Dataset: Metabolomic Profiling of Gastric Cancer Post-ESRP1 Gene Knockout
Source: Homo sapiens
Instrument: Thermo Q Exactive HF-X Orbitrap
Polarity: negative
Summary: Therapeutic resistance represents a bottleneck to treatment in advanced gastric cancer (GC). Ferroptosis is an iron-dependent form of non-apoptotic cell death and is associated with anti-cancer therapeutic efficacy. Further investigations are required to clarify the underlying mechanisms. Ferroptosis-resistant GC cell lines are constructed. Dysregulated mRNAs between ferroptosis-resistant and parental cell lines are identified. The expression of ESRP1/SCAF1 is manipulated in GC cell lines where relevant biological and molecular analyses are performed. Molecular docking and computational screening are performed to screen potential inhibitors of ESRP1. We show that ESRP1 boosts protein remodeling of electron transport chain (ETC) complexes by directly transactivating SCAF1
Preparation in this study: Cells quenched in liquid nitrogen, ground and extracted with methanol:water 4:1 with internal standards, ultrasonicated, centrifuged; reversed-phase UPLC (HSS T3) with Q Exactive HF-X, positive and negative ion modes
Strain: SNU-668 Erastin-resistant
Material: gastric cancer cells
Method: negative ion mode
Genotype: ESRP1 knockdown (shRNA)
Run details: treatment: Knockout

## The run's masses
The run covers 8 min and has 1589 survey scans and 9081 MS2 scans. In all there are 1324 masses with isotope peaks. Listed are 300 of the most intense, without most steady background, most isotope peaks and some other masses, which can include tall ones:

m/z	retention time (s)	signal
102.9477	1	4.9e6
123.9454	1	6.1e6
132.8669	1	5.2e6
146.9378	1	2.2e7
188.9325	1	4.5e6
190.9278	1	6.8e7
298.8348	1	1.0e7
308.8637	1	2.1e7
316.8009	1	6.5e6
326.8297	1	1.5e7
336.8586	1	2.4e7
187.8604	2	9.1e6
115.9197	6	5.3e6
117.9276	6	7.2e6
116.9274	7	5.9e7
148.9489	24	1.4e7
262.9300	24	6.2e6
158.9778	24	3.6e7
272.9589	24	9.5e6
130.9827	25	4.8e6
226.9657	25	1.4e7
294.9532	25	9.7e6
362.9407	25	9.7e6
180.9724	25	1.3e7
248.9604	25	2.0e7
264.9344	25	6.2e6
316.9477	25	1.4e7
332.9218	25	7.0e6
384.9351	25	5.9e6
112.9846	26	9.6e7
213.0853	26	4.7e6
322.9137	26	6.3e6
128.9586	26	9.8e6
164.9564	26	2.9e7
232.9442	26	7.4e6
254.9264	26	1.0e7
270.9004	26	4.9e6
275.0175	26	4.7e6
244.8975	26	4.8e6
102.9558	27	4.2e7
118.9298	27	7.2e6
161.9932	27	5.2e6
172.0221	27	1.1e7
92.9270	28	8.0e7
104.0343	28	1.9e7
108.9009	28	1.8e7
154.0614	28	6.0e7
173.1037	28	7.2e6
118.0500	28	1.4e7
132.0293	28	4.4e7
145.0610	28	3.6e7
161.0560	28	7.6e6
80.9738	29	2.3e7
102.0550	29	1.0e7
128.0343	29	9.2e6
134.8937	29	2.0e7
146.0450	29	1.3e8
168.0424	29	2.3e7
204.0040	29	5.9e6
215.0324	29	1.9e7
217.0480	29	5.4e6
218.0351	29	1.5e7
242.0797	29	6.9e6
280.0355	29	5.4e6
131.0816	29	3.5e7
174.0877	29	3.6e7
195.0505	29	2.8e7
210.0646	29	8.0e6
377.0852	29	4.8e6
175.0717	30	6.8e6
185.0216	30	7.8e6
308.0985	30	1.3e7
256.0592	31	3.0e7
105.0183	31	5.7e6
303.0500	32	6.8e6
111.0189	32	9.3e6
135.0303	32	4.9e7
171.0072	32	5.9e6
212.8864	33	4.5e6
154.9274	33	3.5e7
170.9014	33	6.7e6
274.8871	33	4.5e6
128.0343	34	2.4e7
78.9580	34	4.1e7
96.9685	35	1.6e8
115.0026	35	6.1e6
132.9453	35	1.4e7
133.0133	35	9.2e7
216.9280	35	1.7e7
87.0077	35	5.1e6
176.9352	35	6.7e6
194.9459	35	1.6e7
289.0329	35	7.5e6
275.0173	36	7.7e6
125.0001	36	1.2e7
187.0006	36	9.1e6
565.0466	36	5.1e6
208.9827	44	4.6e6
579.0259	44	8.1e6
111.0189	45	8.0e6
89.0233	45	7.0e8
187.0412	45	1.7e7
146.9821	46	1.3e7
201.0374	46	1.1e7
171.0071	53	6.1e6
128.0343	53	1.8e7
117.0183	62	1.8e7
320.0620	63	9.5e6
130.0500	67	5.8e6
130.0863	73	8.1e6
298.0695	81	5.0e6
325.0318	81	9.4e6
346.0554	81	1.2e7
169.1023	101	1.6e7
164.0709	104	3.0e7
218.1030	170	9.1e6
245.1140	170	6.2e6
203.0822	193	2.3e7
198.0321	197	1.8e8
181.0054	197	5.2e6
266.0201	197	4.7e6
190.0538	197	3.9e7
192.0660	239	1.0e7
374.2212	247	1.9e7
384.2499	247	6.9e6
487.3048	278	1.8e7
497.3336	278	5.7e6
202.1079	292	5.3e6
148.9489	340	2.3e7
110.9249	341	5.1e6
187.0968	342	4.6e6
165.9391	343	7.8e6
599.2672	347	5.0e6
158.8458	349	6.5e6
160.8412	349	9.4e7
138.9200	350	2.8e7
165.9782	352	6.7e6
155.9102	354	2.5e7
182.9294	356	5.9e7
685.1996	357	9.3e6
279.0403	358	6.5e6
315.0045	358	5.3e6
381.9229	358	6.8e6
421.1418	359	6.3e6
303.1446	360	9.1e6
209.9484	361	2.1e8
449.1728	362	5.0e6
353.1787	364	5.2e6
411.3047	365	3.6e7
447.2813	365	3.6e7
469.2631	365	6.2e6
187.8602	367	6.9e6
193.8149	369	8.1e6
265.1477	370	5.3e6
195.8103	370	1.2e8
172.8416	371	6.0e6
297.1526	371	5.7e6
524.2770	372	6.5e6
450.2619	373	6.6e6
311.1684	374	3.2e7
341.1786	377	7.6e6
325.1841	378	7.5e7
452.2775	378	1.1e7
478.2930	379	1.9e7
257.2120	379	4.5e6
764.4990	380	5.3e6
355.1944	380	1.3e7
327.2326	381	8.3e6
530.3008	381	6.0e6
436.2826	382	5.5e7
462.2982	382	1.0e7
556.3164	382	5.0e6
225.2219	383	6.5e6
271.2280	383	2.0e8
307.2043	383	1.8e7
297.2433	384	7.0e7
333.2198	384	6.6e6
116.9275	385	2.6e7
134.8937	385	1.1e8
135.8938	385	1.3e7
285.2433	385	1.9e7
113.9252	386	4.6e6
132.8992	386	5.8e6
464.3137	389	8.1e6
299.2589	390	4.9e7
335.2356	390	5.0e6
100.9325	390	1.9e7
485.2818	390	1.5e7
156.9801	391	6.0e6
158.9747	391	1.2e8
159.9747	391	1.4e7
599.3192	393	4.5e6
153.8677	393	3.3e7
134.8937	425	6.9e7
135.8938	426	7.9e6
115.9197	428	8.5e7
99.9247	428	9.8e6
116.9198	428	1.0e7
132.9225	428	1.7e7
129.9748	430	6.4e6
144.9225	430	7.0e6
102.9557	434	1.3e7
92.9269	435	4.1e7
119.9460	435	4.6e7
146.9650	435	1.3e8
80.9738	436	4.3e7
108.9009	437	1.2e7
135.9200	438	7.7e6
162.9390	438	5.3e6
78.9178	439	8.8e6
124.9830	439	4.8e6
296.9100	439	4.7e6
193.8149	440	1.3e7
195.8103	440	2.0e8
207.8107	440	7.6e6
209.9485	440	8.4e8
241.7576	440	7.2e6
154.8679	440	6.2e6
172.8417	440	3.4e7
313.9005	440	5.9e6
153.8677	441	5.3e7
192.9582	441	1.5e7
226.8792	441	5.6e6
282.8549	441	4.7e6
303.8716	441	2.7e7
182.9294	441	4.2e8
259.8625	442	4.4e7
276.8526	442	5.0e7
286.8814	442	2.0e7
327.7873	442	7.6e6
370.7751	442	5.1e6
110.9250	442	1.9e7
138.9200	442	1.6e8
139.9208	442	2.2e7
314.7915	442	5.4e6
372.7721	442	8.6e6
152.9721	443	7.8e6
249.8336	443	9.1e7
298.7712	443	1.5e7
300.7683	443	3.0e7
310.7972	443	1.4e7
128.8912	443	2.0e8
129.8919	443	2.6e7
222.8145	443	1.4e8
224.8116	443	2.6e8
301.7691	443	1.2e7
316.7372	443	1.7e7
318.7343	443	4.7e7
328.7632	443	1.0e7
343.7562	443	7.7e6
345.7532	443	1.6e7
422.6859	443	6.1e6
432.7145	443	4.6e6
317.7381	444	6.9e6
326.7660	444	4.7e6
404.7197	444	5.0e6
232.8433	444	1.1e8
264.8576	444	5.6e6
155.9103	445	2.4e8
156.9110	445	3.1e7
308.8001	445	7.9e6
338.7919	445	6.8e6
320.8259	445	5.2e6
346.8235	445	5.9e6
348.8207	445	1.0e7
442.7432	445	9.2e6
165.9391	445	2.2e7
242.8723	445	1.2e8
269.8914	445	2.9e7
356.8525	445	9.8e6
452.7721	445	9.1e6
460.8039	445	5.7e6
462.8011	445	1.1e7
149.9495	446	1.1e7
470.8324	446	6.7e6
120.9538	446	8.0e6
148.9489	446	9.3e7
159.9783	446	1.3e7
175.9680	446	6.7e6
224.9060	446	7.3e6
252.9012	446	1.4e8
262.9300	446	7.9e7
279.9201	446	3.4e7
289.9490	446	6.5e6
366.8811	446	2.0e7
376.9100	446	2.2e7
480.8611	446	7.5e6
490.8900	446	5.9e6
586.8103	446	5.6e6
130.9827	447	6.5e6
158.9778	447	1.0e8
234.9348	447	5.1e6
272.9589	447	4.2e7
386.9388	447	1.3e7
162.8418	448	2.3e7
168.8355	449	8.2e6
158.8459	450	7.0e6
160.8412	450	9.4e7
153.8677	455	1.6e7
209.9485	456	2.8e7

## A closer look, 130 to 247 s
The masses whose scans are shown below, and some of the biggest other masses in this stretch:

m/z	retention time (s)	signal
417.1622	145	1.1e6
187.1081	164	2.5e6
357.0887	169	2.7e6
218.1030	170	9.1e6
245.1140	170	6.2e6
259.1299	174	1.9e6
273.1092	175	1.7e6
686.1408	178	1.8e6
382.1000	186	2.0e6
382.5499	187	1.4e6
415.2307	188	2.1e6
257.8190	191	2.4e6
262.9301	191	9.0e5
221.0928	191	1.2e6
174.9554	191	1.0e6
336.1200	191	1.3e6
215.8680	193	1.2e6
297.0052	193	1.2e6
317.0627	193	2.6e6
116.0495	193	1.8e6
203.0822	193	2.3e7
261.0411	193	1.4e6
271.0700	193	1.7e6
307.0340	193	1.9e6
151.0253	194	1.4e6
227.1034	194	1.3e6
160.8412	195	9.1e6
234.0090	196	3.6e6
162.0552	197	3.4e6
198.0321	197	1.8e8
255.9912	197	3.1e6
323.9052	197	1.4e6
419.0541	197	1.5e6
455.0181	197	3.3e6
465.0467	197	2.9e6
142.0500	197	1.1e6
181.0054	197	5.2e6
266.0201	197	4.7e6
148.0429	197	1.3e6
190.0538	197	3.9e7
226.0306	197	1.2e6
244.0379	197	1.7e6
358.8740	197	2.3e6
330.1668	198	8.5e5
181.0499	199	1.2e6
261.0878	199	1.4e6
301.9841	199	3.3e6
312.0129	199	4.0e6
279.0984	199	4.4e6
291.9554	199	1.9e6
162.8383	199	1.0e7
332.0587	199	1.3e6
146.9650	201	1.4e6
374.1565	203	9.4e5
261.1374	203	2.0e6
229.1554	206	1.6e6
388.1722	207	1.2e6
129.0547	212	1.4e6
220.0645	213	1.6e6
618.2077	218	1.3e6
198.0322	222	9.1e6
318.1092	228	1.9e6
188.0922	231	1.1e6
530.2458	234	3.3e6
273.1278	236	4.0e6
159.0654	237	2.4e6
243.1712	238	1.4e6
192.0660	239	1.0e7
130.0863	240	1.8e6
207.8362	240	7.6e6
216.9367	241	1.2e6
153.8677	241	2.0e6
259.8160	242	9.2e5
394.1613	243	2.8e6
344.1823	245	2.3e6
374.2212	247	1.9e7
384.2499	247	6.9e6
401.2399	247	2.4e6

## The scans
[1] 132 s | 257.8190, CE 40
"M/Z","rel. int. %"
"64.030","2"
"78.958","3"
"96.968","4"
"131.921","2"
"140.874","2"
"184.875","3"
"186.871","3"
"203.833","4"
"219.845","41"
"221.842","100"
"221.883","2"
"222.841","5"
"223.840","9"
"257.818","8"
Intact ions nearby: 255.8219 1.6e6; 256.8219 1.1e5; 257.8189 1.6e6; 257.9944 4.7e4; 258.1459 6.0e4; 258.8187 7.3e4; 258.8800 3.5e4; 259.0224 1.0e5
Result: Reads as inorganic or metal-containing ion. Estimated probability 0.80.

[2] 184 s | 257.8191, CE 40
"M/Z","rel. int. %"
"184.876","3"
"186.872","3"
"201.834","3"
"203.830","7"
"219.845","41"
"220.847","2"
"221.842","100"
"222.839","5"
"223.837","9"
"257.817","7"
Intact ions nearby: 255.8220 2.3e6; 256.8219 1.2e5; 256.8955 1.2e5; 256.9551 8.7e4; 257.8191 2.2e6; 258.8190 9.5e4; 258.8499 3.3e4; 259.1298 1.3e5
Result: Reads as inorganic or metal-containing ion. Estimated probability 0.80.

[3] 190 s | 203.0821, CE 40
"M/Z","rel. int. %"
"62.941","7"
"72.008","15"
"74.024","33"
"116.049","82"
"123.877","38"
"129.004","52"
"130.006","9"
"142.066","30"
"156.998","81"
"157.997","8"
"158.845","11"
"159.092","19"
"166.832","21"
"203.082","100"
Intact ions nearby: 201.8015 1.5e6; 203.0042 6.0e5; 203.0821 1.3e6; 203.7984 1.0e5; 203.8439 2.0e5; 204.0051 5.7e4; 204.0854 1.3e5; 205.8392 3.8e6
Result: [M-H]- of C11H12N2O2, probably Tryptophan, NC(Cc1c[nH]c2ccccc12)C(=O)O.

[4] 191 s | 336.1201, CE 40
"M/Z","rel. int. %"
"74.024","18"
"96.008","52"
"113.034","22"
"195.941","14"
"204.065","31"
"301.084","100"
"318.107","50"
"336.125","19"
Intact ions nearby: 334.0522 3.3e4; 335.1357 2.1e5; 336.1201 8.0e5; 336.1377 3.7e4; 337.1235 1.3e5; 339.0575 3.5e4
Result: Ion formula C15H18N3O6-; adduct and structure open. Estimated probability 0.99. Likely class: Polypeptides.
Assigned peaks:
m/z 318.107 C15H16N3O5- loss of H2O
m/z 204.065 C11H10NO3-
m/z 113.034 C4H5N2O2-
m/z 96.008 C4H2NO2-
m/z 74.024 C2H4NO2-

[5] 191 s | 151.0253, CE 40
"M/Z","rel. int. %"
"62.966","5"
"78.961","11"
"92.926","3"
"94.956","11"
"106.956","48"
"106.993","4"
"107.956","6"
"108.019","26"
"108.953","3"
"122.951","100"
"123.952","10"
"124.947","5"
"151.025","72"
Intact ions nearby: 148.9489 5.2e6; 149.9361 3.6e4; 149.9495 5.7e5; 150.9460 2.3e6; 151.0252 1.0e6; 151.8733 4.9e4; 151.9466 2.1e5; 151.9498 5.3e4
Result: Reads as inorganic or metal-containing ion. Estimated probability 0.80. The spectrum may be mixed.

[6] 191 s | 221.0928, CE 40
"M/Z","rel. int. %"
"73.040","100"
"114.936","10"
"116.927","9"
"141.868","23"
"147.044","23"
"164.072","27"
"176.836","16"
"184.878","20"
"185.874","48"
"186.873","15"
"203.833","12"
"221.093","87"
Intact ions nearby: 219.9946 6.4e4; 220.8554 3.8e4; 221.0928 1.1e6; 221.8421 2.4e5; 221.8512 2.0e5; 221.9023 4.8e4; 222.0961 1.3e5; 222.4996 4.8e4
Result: [M-H]- of C11H14N2O3; a weak lead is Glycyl-phenylalanine, NCC(=O)NC(Cc1ccccc1)C(=O)O or something close to it.

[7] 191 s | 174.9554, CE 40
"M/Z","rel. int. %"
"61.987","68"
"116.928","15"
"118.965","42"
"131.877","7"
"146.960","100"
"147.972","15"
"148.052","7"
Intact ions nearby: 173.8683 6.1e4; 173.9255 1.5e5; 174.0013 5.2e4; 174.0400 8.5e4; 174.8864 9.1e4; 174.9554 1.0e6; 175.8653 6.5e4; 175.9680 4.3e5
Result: Reads as inorganic or metal-containing ion. Estimated probability 0.80.

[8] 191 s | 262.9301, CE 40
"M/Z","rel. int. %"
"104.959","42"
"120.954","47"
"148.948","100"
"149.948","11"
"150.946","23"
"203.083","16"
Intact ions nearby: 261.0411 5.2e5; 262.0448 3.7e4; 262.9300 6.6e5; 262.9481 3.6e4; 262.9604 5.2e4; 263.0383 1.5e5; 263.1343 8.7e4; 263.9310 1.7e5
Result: Reads as inorganic or metal-containing ion. Estimated probability 0.80.

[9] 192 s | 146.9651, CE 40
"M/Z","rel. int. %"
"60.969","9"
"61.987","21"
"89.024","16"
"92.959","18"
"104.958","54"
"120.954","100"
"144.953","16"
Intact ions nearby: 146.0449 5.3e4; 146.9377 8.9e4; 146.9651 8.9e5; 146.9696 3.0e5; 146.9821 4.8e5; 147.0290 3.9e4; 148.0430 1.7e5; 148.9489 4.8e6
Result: Reads as inorganic or metal-containing ion. Estimated probability 0.80. The spectrum may be mixed.

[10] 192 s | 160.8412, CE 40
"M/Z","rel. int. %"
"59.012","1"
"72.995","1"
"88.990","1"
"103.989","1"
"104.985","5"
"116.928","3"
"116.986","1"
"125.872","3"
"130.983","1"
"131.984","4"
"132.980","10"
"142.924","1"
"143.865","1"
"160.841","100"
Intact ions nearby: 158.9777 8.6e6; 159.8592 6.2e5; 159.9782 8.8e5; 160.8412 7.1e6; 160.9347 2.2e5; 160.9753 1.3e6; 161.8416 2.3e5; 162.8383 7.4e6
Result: Reads as inorganic or metal-containing ion. Estimated probability 0.80.

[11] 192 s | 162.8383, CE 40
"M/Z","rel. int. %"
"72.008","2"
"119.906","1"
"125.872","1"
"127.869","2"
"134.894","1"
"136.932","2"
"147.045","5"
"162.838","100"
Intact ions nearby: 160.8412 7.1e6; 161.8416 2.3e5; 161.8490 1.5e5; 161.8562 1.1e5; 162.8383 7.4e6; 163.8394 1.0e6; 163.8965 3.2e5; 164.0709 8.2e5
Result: Reads as inorganic or metal-containing ion. Estimated probability 0.80.

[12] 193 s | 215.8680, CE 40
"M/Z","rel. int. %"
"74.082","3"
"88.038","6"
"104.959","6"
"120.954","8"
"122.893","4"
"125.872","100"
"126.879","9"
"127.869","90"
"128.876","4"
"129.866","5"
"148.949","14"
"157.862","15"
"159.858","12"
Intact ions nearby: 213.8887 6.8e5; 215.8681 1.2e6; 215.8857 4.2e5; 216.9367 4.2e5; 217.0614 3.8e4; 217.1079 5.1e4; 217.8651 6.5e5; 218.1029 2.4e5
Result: Reads as inorganic or metal-containing ion. Estimated probability 0.80.

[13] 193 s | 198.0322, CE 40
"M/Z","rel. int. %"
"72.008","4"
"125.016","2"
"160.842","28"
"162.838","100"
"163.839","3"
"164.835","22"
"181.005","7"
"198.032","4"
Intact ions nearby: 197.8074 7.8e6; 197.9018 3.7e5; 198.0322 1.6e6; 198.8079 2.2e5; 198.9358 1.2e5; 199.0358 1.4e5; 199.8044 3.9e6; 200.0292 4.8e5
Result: Reads as inorganic or metal-containing ion. Estimated probability 0.80. The spectrum may be mixed.

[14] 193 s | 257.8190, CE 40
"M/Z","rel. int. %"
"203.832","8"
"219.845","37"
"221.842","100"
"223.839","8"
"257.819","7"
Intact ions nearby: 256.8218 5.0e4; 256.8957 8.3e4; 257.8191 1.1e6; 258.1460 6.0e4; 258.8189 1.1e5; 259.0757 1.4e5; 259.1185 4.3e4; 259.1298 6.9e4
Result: Reads as inorganic or metal-containing ion. Estimated probability 0.80.

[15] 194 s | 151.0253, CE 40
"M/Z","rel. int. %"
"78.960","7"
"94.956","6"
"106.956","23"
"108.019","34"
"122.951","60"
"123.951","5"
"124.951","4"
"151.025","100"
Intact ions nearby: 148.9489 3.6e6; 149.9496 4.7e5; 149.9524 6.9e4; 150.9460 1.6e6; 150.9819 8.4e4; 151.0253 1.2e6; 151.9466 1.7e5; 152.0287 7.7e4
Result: Reads as inorganic or metal-containing ion. Estimated probability 0.80. The spectrum may be mixed.

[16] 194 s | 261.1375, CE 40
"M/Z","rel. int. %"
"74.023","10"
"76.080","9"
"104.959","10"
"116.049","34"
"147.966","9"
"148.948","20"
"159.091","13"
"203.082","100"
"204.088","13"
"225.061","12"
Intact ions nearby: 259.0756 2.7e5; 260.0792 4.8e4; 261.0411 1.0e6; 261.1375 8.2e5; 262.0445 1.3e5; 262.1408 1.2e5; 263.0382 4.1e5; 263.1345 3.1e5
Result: Reads as inorganic or metal-containing ion. A better scan would help confirm this. Estimated probability 0.78. The spectrum may be mixed.

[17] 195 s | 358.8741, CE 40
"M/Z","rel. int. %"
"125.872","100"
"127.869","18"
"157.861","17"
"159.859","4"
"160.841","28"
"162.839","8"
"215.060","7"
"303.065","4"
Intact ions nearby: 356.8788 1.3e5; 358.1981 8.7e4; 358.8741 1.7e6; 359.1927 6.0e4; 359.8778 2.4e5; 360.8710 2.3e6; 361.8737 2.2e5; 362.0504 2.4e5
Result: Reads as inorganic or metal-containing ion. Estimated probability 0.80.

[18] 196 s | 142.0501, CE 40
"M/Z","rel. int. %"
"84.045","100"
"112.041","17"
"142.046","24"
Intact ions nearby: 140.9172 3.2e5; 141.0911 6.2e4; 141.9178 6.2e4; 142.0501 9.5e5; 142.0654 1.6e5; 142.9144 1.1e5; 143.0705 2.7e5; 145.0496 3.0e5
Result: Ion C6H8NO3-, likely [M-H]- of C6H9NO3; structure open. Estimated probability 0.98.
Candidates for C6H9NO3 [M-H]-, with the chance of each:
Acetyl-homoserine lactone, CC(=O)NC1CCOC1=O 0.23
N-(2-hydroxyacetyl)-2-methylprop-2-enamide, C=C(C)C(=O)NC(=O)CO 0.05
N-[(3S)-3-methyl-2-oxooxolan-3-yl]formamide, CC1(NC=O)CCOC1=O 0.03
other 0.69
Assigned peaks:
m/z 112.041 C5H6NO2- loss of CH2O
m/z 84.045 C4H6NO- loss of C2H2O2

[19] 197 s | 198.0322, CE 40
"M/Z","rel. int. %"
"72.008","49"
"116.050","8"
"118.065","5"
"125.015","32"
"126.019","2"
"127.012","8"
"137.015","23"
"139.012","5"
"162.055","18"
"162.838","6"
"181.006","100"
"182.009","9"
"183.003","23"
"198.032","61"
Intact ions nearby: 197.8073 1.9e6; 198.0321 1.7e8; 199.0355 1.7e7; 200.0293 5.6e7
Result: Ion formula C9H9ClNO2-; adduct and structure open. Estimated probability 1.00. Likely class: Carboxylic acids and derivatives.
Assigned peaks:
m/z 198.032 C9H9ClNO2- (precursor)
m/z 181.006 C9H6ClO2- loss of NH3
m/z 162.055 C9H8NO2- loss of HCl
m/z 137.015 C8H6Cl- loss of CH3NO2
m/z 125.015 C7H6Cl- loss of C2H3NO2
m/z 118.065 C8H8N- loss of CHClO2
m/z 116.050 C8H6N- loss of CH3ClO2
m/z 72.008 C2H2NO2-

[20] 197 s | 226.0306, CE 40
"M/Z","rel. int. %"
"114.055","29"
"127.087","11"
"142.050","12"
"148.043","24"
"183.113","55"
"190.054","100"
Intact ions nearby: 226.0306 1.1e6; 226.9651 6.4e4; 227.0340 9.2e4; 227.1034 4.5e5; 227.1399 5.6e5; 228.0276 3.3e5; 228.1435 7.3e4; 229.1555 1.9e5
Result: Ion formula C7H13ClNO3S-; adduct and structure open. This ion alone may not settle the call.

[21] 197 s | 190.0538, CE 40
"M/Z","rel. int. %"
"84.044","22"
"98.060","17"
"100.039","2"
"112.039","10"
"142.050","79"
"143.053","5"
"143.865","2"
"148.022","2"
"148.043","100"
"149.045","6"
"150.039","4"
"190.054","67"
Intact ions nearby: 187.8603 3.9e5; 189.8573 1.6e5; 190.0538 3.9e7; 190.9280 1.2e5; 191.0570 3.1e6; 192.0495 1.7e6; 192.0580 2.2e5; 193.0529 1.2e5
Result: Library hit: N-acetyl-dl-methionine; C7H13NO3S; [M-H]-; CSCCC(NC(C)=O)C(=O)O. Compound class: Carboxylic acids and derivatives.
Assigned peaks:
m/z 190.054 C7H12NO3S- (precursor)
m/z 148.043 C5H10NO2S- loss of C2H2O
m/z 142.050 C6H8NO3- loss of CH4S
m/z 112.039 C5H6NO2- loss of C2H6OS
m/z 100.039 C4H6NO2- loss of C3H6OS
m/z 98.060 C5H8NO- loss of C2H4O2S
m/z 84.044 C4H6NO-

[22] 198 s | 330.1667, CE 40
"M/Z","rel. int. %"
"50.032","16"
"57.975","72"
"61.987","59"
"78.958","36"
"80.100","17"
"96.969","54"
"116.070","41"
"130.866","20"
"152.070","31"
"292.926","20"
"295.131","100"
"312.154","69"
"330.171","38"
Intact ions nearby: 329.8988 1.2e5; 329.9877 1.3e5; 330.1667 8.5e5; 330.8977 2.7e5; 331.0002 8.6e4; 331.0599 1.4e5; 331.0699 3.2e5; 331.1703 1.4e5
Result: Losses from the precursor: H2O to 312.154. No confident formula. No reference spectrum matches.

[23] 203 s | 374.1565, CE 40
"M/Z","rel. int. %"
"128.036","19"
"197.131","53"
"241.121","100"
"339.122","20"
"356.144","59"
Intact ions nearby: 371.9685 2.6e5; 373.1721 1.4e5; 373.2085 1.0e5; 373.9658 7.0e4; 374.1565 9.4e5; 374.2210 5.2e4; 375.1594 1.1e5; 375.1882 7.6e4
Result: Ion formula C15H24N3O8-; adduct and structure open. Estimated probability 0.98. Likely class: Polypeptides.
Assigned peaks:
m/z 356.144 C15H22N3O7- loss of H2O
m/z 241.121 C14H15N3O-•

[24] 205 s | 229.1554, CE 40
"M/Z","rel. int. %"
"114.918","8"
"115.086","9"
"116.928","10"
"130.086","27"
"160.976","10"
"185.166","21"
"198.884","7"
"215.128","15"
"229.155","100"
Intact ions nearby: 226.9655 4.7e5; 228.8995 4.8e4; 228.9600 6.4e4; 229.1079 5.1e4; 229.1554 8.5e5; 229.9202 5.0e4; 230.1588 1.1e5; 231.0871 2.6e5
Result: Ion C11H21N2O3-, likely [M-H]- of C11H22N2O3; structure open. Estimated probability 0.95. Likely class: Carboxylic acids and derivatives.
Assigned peaks:
m/z 229.155 C11H21N2O3- (precursor)
m/z 185.166 C10H21N2O- loss of CO2
m/z 130.086 C6H12NO2- loss of C5H9NO
m/z 115.086 C5H11N2O-

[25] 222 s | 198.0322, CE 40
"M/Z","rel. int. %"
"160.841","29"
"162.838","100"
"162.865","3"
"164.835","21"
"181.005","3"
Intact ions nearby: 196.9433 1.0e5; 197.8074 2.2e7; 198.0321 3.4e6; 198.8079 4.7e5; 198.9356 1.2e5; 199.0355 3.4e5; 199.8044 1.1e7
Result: Reads as inorganic or metal-containing ion. Estimated probability 0.80. The spectrum may be mixed.

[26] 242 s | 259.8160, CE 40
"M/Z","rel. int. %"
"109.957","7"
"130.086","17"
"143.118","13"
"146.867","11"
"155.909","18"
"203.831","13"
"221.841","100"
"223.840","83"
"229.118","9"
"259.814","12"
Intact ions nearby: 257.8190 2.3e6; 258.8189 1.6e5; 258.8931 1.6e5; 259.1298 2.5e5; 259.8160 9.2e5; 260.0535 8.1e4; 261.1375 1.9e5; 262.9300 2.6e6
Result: Reads as inorganic or metal-containing ion. Estimated probability 0.80.

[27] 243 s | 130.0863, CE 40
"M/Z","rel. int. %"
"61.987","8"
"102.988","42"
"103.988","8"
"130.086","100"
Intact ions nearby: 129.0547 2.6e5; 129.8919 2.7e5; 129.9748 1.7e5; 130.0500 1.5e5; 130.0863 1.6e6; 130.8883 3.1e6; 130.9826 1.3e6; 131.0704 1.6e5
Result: Best ion formula, uncertain: C6H12NO2-.

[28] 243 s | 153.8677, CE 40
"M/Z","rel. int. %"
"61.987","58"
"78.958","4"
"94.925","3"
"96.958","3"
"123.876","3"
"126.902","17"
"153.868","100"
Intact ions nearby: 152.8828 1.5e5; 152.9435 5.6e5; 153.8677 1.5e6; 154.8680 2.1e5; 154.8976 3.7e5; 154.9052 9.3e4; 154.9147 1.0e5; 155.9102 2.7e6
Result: Reads as inorganic or metal-containing ion. Estimated probability 0.80.

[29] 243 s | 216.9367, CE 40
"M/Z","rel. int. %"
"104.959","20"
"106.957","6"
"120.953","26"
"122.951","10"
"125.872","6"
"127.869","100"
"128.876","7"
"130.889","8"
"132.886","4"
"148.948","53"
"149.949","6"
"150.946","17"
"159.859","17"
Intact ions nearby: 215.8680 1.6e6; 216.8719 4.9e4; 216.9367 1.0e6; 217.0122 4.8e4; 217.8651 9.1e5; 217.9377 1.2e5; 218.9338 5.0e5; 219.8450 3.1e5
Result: Reads as inorganic or metal-containing ion. Estimated probability 0.80.

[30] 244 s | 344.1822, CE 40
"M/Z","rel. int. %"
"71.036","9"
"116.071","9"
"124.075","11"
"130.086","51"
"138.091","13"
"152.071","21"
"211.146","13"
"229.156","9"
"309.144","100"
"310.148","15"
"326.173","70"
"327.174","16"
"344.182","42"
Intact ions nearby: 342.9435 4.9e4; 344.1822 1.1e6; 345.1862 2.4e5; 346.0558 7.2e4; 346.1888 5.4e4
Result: Ion C15H26N3O6-, likely [M-H]- of C15H27N3O6; structure open. Estimated probability 0.98. Likely class: Polypeptides.
Candidates for C15H27N3O6 [M-H]-, with the chance of each:
Asp-Leu-Val, CC(C)CC(NC(=O)C(N)CC(=O)O)C(=O)NC(C(=O)O)C(C)C 0.08
Asp-Val-Ile, CCC(C)C(NC(=O)C(NC(=O)C(N)CC(=O)O)C(C)C)C(=O)O 0.07
Asp-Val-Leu, CC(C)CC(NC(=O)C(NC(=O)C(N)CC(=O)O)C(C)C)C(=O)O 0.06
Asp-Ile-Val, CCC(C)C(NC(=O)C(N)CC(=O)O)C(=O)NC(C(=O)O)C(C)C 0.04
other 0.75
Assigned peaks:
m/z 344.182 C15H26N3O6- (precursor)
m/z 309.144 C15H21N2O5- loss of H2O + NH3
m/z 152.071 C8H10NO2-
m/z 138.091 C8H12NO-
m/z 130.086 C6H12NO2-
m/z 124.075 C7H10NO-
m/z 116.071 C5H10NO2-

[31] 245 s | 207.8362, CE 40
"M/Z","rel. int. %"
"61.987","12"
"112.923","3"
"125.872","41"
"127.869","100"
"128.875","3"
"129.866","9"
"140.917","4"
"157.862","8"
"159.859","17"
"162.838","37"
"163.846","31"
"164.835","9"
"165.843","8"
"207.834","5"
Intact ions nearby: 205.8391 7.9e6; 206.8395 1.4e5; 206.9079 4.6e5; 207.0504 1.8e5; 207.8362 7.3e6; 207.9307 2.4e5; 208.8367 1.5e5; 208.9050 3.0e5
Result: Reads as inorganic or metal-containing ion. Estimated probability 0.80.

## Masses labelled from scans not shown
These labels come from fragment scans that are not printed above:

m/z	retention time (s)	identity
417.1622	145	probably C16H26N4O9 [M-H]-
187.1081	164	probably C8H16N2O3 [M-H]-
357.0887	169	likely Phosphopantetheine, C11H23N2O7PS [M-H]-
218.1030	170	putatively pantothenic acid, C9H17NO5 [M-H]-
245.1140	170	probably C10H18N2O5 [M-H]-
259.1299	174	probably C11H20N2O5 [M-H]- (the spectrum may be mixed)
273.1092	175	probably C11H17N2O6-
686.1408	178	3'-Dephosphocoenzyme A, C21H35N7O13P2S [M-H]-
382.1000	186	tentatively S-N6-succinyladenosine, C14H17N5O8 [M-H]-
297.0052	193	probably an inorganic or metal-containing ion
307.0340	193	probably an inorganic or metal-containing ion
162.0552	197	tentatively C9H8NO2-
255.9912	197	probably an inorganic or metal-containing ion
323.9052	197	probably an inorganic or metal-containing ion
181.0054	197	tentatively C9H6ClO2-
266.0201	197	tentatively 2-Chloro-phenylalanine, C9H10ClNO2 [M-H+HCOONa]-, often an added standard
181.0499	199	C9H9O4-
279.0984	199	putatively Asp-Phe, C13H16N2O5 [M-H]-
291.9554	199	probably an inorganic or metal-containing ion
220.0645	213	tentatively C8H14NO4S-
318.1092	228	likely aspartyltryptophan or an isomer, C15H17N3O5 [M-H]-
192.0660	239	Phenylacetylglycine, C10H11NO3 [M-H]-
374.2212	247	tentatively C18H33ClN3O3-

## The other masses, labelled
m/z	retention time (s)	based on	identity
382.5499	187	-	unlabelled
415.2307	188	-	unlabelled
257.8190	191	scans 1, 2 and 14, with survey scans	probably an isotope peak of 255.8220
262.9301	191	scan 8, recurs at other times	probably an inorganic or metal-containing ion (perhaps background, or a peak's tail)
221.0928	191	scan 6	tentatively Glycyl-phenylalanine or an isomer, C11H14N2O3 [M-H]-
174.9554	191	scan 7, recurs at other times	probably an inorganic or metal-containing ion (perhaps background, or a peak's tail)
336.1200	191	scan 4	C15H18N3O6-
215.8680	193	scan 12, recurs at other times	probably an inorganic or metal-containing ion (perhaps background, or a peak's tail)
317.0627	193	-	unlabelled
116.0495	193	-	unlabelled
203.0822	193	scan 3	likely Tryptophan, C11H12N2O2 [M-H]-
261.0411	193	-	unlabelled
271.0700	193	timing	probably [M-H+HCOONa]- of the molecule that gives 203.0822 (likely Tryptophan)
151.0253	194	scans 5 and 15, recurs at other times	probably an inorganic or metal-containing ion (perhaps background, or a peak's tail)
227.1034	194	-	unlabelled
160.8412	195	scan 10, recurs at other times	probably an inorganic or metal-containing ion (perhaps background, or a peak's tail)
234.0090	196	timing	probably [M+Cl]- of the molecule that gives 266.0201 (tentatively 2-Chloro-phenylalanine), often an added standard
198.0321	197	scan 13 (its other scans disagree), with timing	probably [M-H]- of the molecule that gives 266.0201 (tentatively 2-Chloro-phenylalanine), often an added standard
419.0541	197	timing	probably [2M+Na-2H]- of the molecule that gives 266.0201 (tentatively 2-Chloro-phenylalanine), often an added standard
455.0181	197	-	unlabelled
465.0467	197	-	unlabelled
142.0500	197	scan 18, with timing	C6H8NO3-, probably an in-source fragment of the molecule that gives 190.0538 (putatively N-acetyl-dl-methionine)
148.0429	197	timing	probably an in-source fragment of the molecule that gives 190.0538 (putatively N-acetyl-dl-methionine)
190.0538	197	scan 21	putatively N-acetyl-dl-methionine, C7H13NO3S [M-H]-
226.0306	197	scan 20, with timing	probably [M+Cl]- of the molecule that gives 190.0538 (putatively N-acetyl-dl-methionine)
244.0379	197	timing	probably [M+HCOO]- of the molecule that gives 266.0201 (tentatively 2-Chloro-phenylalanine), often an added standard
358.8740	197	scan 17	probably an inorganic or metal-containing ion
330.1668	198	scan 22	unlabelled
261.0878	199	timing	probably [M-H-H2O]- of the molecule that gives 279.0984 (putatively Asp-Phe)
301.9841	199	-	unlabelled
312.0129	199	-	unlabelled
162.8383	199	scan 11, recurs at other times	probably an inorganic or metal-containing ion (perhaps background, or a peak's tail)
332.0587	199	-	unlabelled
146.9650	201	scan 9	probably an inorganic or metal-containing ion
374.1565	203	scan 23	C15H24N3O8-
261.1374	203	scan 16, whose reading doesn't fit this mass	unlabelled
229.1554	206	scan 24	probably C11H22N2O3 [M-H]-
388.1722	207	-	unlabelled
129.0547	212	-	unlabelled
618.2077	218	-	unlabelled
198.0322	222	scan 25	probably an inorganic or metal-containing ion
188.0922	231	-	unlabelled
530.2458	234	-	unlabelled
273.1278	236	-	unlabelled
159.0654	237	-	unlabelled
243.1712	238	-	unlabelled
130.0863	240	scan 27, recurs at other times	tentatively C6H12NO2- (perhaps background, or a peak's tail)
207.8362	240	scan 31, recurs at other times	probably an inorganic or metal-containing ion (perhaps background, or a peak's tail)
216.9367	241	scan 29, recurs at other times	probably an inorganic or metal-containing ion (perhaps background, or a peak's tail)
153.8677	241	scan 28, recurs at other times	probably an inorganic or metal-containing ion (perhaps background, or a peak's tail)
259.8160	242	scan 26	probably an inorganic or metal-containing ion
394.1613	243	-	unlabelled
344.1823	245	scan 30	probably C15H27N3O6 [M-H]-
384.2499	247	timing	probably [M+HCOO]- of the molecule that gives 374.2212 (tentatively C18H33N3O3)
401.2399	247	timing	probably [M+NO3]- of the molecule that gives 374.2212 (tentatively C18H33N3O3)

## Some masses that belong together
- At 193 s, 2 masses probably come from one molecule, likely Tryptophan (C11H12N2O2): 203.0822 [M-H]- and 271.0700 [M-H+HCOONa]-.
- At 197 s, 5 masses probably come from one molecule, tentatively 2-Chloro-phenylalanine (C9H10ClNO2), often an added standard: 266.0201 [M-H+HCOONa]-, 198.0321 [M-H]-, 244.0379 [M+HCOO]-, 234.0090 [M+Cl]- and 419.0541 [2M+Na-2H]-.
- At 197 s, 4 masses probably come from one molecule, putatively N-acetyl-dl-methionine (C7H13NO3S): 190.0538 [M-H]-, 226.0306 [M+Cl]-, 142.0500 fragment and 148.0429 fragment.
- At 199 s, 2 masses probably come from one molecule, putatively Asp-Phe (C13H16N2O5): 279.0984 [M-H]- and 261.0878 [M-H-H2O]-.
- At 247 s, 3 masses probably come from one molecule, C18H33N3O3: 374.2212 [M+Cl]-, 384.2499 [M+HCOO]- and 401.2399 [M+NO3]-.